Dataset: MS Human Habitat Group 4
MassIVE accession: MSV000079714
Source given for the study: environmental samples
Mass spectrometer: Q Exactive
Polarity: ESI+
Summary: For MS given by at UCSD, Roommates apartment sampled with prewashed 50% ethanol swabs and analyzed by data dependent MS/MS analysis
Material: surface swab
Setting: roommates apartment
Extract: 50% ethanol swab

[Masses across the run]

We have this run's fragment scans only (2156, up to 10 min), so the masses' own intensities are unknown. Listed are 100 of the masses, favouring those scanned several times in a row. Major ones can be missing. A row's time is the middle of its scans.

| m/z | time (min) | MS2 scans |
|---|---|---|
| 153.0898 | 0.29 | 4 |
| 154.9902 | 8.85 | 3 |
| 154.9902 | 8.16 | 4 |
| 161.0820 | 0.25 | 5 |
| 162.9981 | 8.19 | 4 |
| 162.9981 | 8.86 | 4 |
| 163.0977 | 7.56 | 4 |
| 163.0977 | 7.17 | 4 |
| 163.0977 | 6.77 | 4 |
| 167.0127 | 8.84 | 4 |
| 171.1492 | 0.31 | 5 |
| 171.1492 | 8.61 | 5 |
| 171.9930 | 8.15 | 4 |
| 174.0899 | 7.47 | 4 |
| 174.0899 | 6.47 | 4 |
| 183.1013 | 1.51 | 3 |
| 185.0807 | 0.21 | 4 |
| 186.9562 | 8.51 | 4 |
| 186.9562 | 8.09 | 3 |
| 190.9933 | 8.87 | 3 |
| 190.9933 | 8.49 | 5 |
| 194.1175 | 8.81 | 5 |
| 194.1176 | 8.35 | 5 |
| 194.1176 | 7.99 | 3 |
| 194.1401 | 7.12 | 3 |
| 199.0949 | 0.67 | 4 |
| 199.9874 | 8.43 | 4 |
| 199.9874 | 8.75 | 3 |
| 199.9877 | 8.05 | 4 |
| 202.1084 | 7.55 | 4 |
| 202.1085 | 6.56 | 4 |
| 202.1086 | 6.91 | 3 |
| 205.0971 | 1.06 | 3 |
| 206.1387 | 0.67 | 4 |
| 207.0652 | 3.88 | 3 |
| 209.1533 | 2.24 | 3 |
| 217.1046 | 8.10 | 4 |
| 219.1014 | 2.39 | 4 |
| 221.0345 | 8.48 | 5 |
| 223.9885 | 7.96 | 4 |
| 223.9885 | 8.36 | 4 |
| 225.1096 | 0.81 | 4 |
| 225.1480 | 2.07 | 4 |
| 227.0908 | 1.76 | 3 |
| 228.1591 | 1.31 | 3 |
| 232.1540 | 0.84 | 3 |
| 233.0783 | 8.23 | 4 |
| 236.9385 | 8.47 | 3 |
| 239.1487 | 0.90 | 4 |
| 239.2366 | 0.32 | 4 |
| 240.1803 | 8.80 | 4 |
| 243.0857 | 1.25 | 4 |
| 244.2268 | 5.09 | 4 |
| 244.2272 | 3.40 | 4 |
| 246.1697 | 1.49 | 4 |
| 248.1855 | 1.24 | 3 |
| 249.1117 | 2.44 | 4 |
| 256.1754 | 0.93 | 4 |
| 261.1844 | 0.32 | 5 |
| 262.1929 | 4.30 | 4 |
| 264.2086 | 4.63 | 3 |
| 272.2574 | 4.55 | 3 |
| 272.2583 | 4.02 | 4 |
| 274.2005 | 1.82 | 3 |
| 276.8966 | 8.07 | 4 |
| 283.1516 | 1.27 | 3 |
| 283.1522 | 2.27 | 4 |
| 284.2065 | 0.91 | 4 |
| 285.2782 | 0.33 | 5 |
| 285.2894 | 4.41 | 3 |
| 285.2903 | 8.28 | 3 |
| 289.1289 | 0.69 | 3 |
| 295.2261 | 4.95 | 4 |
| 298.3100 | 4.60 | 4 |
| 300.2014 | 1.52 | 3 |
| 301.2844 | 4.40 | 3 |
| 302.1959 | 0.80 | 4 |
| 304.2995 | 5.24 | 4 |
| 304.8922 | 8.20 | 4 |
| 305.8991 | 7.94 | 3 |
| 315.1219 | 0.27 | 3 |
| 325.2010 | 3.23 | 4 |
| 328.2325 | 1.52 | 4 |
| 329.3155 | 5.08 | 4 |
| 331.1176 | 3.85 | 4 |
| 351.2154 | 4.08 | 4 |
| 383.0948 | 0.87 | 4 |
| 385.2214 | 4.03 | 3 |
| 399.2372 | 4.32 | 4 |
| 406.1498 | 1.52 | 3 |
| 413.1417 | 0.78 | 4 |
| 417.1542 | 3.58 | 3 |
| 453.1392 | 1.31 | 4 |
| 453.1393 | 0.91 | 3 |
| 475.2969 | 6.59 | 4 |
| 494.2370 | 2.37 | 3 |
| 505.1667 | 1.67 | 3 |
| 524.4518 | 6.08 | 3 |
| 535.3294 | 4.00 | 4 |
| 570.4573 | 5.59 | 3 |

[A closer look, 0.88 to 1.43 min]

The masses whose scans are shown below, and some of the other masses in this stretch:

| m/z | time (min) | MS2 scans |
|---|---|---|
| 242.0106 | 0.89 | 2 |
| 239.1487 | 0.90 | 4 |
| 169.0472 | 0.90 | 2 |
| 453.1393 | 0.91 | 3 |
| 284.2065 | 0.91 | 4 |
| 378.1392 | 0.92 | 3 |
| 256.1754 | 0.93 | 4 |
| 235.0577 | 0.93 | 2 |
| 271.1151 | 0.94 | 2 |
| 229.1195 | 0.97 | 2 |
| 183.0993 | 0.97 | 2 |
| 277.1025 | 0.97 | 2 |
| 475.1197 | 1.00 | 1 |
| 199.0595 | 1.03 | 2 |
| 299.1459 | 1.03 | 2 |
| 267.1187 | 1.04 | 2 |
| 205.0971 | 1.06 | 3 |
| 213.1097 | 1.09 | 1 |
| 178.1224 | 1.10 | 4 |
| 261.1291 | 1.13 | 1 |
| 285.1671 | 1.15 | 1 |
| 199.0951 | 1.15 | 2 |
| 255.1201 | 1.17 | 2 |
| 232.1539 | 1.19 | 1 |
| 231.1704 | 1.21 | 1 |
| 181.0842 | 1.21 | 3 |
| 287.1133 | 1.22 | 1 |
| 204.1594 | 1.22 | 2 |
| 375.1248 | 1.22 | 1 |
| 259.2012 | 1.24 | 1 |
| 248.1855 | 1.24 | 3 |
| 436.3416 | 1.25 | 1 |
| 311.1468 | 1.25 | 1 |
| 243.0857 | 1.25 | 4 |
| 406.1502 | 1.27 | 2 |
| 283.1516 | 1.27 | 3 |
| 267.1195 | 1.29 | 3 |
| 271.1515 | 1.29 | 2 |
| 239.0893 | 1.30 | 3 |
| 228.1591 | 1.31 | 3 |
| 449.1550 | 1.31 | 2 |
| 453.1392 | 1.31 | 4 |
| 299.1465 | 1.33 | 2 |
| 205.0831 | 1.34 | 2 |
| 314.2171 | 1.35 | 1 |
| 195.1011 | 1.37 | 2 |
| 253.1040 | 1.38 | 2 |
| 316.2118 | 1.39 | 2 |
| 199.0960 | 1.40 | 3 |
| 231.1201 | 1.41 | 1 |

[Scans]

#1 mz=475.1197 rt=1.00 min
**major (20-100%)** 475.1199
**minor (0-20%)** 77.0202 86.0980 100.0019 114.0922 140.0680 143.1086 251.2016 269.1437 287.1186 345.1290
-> Unassigned.

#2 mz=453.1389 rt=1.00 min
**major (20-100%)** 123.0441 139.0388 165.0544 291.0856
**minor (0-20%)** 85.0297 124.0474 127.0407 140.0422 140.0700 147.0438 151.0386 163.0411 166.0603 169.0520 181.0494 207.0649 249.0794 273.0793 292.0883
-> Losses from the precursor: C6H10O5 to 291.0856. [M+H]+ of C21H24O11; a weak lead is Catechin 7-O-glucopyranoside, OCC1OC(Oc2cc(O)c3c(c2)OC(c2ccc(O)c(O)c2)C(O)C3)C(O)C(O)C1O or something close to it. Class: Flavonoids.

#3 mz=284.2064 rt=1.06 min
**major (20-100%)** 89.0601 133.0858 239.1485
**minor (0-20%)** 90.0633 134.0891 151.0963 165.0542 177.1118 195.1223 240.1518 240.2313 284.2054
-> Losses from the precursor: C2H7N to 239.1485. [M+NH4]+ of C12H26O6; best candidate, uncertain: 3,6,9,12,15-Pentaoxaheptadecan-1-ol, CCOCCOCCOCCOCCOCCO. Class: Organooxygen compounds.
Chance of each structure for C12H26O6 [M+NH4]+:
3,6,9,12,15-Pentaoxaheptadecan-1-ol, CCOCCOCCOCCOCCOCCO: 55%
something else: 45%

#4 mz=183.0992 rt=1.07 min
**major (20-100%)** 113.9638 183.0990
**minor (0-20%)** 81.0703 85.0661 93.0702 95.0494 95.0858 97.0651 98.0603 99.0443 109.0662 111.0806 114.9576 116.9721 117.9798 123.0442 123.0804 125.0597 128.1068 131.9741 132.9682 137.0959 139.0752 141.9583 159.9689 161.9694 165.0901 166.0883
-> The ion is C6H11N6O+.

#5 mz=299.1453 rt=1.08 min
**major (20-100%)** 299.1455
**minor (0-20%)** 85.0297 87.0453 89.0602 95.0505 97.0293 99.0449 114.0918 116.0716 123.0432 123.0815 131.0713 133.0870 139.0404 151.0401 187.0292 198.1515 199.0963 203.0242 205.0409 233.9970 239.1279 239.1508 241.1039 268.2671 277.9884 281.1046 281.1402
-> Small ions: 89.0602 C4H9O2+.

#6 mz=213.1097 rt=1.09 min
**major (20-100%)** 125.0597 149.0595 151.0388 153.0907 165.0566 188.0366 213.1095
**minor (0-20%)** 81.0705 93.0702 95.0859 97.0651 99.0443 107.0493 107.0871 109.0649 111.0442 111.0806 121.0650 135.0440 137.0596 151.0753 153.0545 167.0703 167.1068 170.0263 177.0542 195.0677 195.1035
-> Ion formula probably C9H18NaO4+. The call may need more than this one scan.

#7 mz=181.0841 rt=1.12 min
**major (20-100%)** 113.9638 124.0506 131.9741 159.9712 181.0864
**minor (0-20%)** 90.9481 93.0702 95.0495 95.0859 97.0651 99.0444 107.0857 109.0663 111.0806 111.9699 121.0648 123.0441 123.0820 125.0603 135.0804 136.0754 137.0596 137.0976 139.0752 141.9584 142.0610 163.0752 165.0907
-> Small ions: 142.0610 C5H8N3O2+, 135.0804 C9H11O+, 124.0506 C5H6N3O+, 123.0441 C7H7O2+, 99.0444 C5H7O2+.

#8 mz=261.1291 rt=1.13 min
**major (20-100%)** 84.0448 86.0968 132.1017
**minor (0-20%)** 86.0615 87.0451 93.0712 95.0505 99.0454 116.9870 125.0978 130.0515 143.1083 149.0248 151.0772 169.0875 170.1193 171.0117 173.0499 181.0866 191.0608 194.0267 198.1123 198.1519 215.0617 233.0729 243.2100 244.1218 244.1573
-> Small ions: 86.0968 C5H12N+, 84.0448 C4H6NO+.

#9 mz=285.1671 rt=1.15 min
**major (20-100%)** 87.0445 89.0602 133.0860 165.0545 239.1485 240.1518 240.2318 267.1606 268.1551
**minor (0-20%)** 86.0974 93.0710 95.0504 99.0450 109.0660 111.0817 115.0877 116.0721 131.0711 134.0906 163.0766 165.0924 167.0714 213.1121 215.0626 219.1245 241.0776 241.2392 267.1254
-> Small ions: 133.0860 C6H13O3+, 89.0602 C4H9O2+, 87.0445 C4H7O2+.

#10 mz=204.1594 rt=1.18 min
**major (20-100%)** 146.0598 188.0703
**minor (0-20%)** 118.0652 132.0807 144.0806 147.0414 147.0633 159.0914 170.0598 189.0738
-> No annotation.

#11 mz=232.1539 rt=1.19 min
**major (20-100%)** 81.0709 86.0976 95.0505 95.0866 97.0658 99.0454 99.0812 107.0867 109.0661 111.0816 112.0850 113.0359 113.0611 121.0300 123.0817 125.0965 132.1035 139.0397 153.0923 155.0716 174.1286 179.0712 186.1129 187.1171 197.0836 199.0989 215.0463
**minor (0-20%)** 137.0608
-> Losses from the precursor: C2H6O to 186.1129. The ion is C11H22NO4+.

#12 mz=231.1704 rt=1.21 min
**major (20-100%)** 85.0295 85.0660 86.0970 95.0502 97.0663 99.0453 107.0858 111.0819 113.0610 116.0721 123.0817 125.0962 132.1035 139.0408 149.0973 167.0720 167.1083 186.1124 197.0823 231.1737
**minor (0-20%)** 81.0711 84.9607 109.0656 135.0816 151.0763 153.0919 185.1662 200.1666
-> Losses from the precursor: C2H7N to 186.1124, CH2O2 to 185.1662. The ion is C11H23N2O3+. A better scan would help confirm this.

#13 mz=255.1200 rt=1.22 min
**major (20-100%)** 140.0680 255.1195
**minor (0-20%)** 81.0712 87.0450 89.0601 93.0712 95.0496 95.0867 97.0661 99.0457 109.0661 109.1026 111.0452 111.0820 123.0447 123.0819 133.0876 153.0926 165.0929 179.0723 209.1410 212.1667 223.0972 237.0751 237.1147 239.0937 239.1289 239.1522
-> Ion formula probably C11H20NaO5+. The call may need more than this one scan.

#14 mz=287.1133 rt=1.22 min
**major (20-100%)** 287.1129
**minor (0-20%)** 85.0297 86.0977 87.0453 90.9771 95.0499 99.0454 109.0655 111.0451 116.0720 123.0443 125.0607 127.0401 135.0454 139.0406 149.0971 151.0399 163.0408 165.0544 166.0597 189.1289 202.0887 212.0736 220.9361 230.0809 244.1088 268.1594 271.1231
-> Losses from the precursor: HNCO to 244.1088, C6H10O5 to 125.0607. Small ions: 123.0443 C7H7O2+.

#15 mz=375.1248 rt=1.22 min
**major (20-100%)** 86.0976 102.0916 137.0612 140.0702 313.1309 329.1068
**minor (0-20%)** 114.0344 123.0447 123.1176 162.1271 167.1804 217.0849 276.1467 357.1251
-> Small ions: 162.1271 C11H16N+, 140.0702 C7H10NO2+, 102.0916 C5H12NO+.

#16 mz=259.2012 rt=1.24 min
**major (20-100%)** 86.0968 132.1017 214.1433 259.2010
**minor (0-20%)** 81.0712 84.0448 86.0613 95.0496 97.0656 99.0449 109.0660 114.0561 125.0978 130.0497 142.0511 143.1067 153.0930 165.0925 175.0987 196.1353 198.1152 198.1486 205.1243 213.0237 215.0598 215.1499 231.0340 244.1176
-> Losses from the precursor: C2H7N to 214.1433. Ion C13H27N2O3+, likely [M+H]+ of C13H26N2O3; structure open.

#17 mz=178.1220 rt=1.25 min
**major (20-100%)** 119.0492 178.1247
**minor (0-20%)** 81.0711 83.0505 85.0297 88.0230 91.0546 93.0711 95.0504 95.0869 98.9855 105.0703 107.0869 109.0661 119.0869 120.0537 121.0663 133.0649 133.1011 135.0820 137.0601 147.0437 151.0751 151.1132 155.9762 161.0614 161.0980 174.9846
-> Losses from the precursor: CH3NO to 133.1011, C2H7N to 133.0649, C3H9N to 119.0492. Small ions: 133.1011 C10H13+, 105.0703 C8H9+, 91.0546 C7H7+. Formula candidates: C11H16NO+ 0.49.

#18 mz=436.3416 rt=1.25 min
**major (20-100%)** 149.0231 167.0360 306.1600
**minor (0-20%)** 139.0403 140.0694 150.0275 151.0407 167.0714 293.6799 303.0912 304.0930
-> Ion formula probably C26H46NO4+. A better scan would help confirm this.

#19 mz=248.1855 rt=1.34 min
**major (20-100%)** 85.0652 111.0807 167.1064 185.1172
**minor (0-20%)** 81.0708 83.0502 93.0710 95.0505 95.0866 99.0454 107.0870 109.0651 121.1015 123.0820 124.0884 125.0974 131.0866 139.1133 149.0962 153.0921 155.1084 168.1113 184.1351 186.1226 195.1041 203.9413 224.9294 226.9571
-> Ion C12H26NO4+, likely [M+NH4]+ of C12H22O4; structure open.

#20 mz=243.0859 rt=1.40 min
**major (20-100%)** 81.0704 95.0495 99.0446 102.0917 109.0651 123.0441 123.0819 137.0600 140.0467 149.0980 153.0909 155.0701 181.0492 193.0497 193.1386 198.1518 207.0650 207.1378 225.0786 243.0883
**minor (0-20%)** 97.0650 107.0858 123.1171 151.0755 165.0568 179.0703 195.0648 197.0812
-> Losses from the precursor: 2 H2O to 207.0650, CH2O2 to 197.0812, CH2O2 + H2O to 179.0703. [M+H]+ of C11H14O6; best candidate, uncertain: 2,3-dihydroxy-1-(4-hydroxy-3,5-dimethoxyphenyl)propan-1-one, COc1cc(C(=O)C(O)CO)cc(OC)c1O.
Chance of each structure for C11H14O6 [M+H]+:
2,3-dihydroxy-1-(4-hydroxy-3,5-dimethoxyphenyl)propan-1-one, COc1cc(C(=O)C(O)CO)cc(OC)c1O: 59%
methyl 2-hydroxy-2-(4-hydroxy-3,5-dimethoxyphenyl)acetate, COC(=O)C(O)c1cc(OC)c(O)c(OC)c1: 3%
something else: 38%

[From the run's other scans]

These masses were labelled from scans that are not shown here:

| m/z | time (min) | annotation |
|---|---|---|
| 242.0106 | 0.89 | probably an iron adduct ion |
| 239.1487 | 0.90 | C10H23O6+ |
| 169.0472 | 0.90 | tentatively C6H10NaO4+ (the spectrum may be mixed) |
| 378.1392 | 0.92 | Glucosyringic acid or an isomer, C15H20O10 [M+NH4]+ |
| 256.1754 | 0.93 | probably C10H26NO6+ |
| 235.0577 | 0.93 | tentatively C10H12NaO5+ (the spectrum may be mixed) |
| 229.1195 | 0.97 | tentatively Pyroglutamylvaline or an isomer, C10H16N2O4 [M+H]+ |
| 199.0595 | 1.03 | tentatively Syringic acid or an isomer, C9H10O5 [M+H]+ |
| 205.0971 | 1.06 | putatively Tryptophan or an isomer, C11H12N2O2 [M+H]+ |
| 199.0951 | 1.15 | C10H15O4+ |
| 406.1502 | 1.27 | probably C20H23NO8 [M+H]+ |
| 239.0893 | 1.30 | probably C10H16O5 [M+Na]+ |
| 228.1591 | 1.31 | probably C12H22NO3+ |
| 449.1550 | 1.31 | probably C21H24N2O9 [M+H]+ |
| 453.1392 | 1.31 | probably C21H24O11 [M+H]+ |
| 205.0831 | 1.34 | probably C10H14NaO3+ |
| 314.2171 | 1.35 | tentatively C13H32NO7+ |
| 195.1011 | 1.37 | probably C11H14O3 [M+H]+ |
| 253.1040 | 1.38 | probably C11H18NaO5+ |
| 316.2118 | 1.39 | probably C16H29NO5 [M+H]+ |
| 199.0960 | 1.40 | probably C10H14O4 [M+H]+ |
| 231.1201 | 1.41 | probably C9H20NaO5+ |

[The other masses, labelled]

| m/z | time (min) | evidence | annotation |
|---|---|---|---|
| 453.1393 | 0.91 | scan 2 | tentatively Catechin 7-O-glucopyranoside or an isomer, C21H24O11 [M+H]+ |
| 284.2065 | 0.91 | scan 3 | tentatively 3,6,9,12,15-Pentaoxaheptadecan-1-ol, C12H26O6 [M+NH4]+, usually a lab contaminant |
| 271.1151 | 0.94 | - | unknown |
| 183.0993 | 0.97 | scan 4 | probably C6H11N6O+ |
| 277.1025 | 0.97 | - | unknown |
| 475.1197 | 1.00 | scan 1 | unknown |
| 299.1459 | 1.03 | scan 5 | unknown |
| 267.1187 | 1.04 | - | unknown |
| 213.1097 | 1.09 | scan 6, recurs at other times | tentatively C9H18NaO4+ (perhaps background, or a peak's tail) |
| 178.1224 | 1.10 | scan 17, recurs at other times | unknown (perhaps background, or a peak's tail) |
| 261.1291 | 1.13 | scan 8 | unknown |
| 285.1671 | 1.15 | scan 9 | unknown |
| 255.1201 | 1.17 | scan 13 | tentatively C11H20NaO5+ |
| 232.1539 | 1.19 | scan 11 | probably C11H22NO4+ |
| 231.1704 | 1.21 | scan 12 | probably C11H23N2O3+ |
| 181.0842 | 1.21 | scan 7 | unknown |
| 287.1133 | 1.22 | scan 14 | unknown |
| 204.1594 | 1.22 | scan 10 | unknown |
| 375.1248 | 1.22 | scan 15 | unknown |
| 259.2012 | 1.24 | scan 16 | probably C13H26N2O3 [M+H]+ |
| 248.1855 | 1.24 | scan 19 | probably C12H22O4 [M+NH4]+ |
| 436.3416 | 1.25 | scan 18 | tentatively C26H46NO4+ |
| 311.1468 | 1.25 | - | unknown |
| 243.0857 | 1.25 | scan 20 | tentatively 2,3-dihydroxy-1-(4-hydroxy-3,5-dimethoxyphenyl)propan-1-one, C11H14O6 [M+H]+ |
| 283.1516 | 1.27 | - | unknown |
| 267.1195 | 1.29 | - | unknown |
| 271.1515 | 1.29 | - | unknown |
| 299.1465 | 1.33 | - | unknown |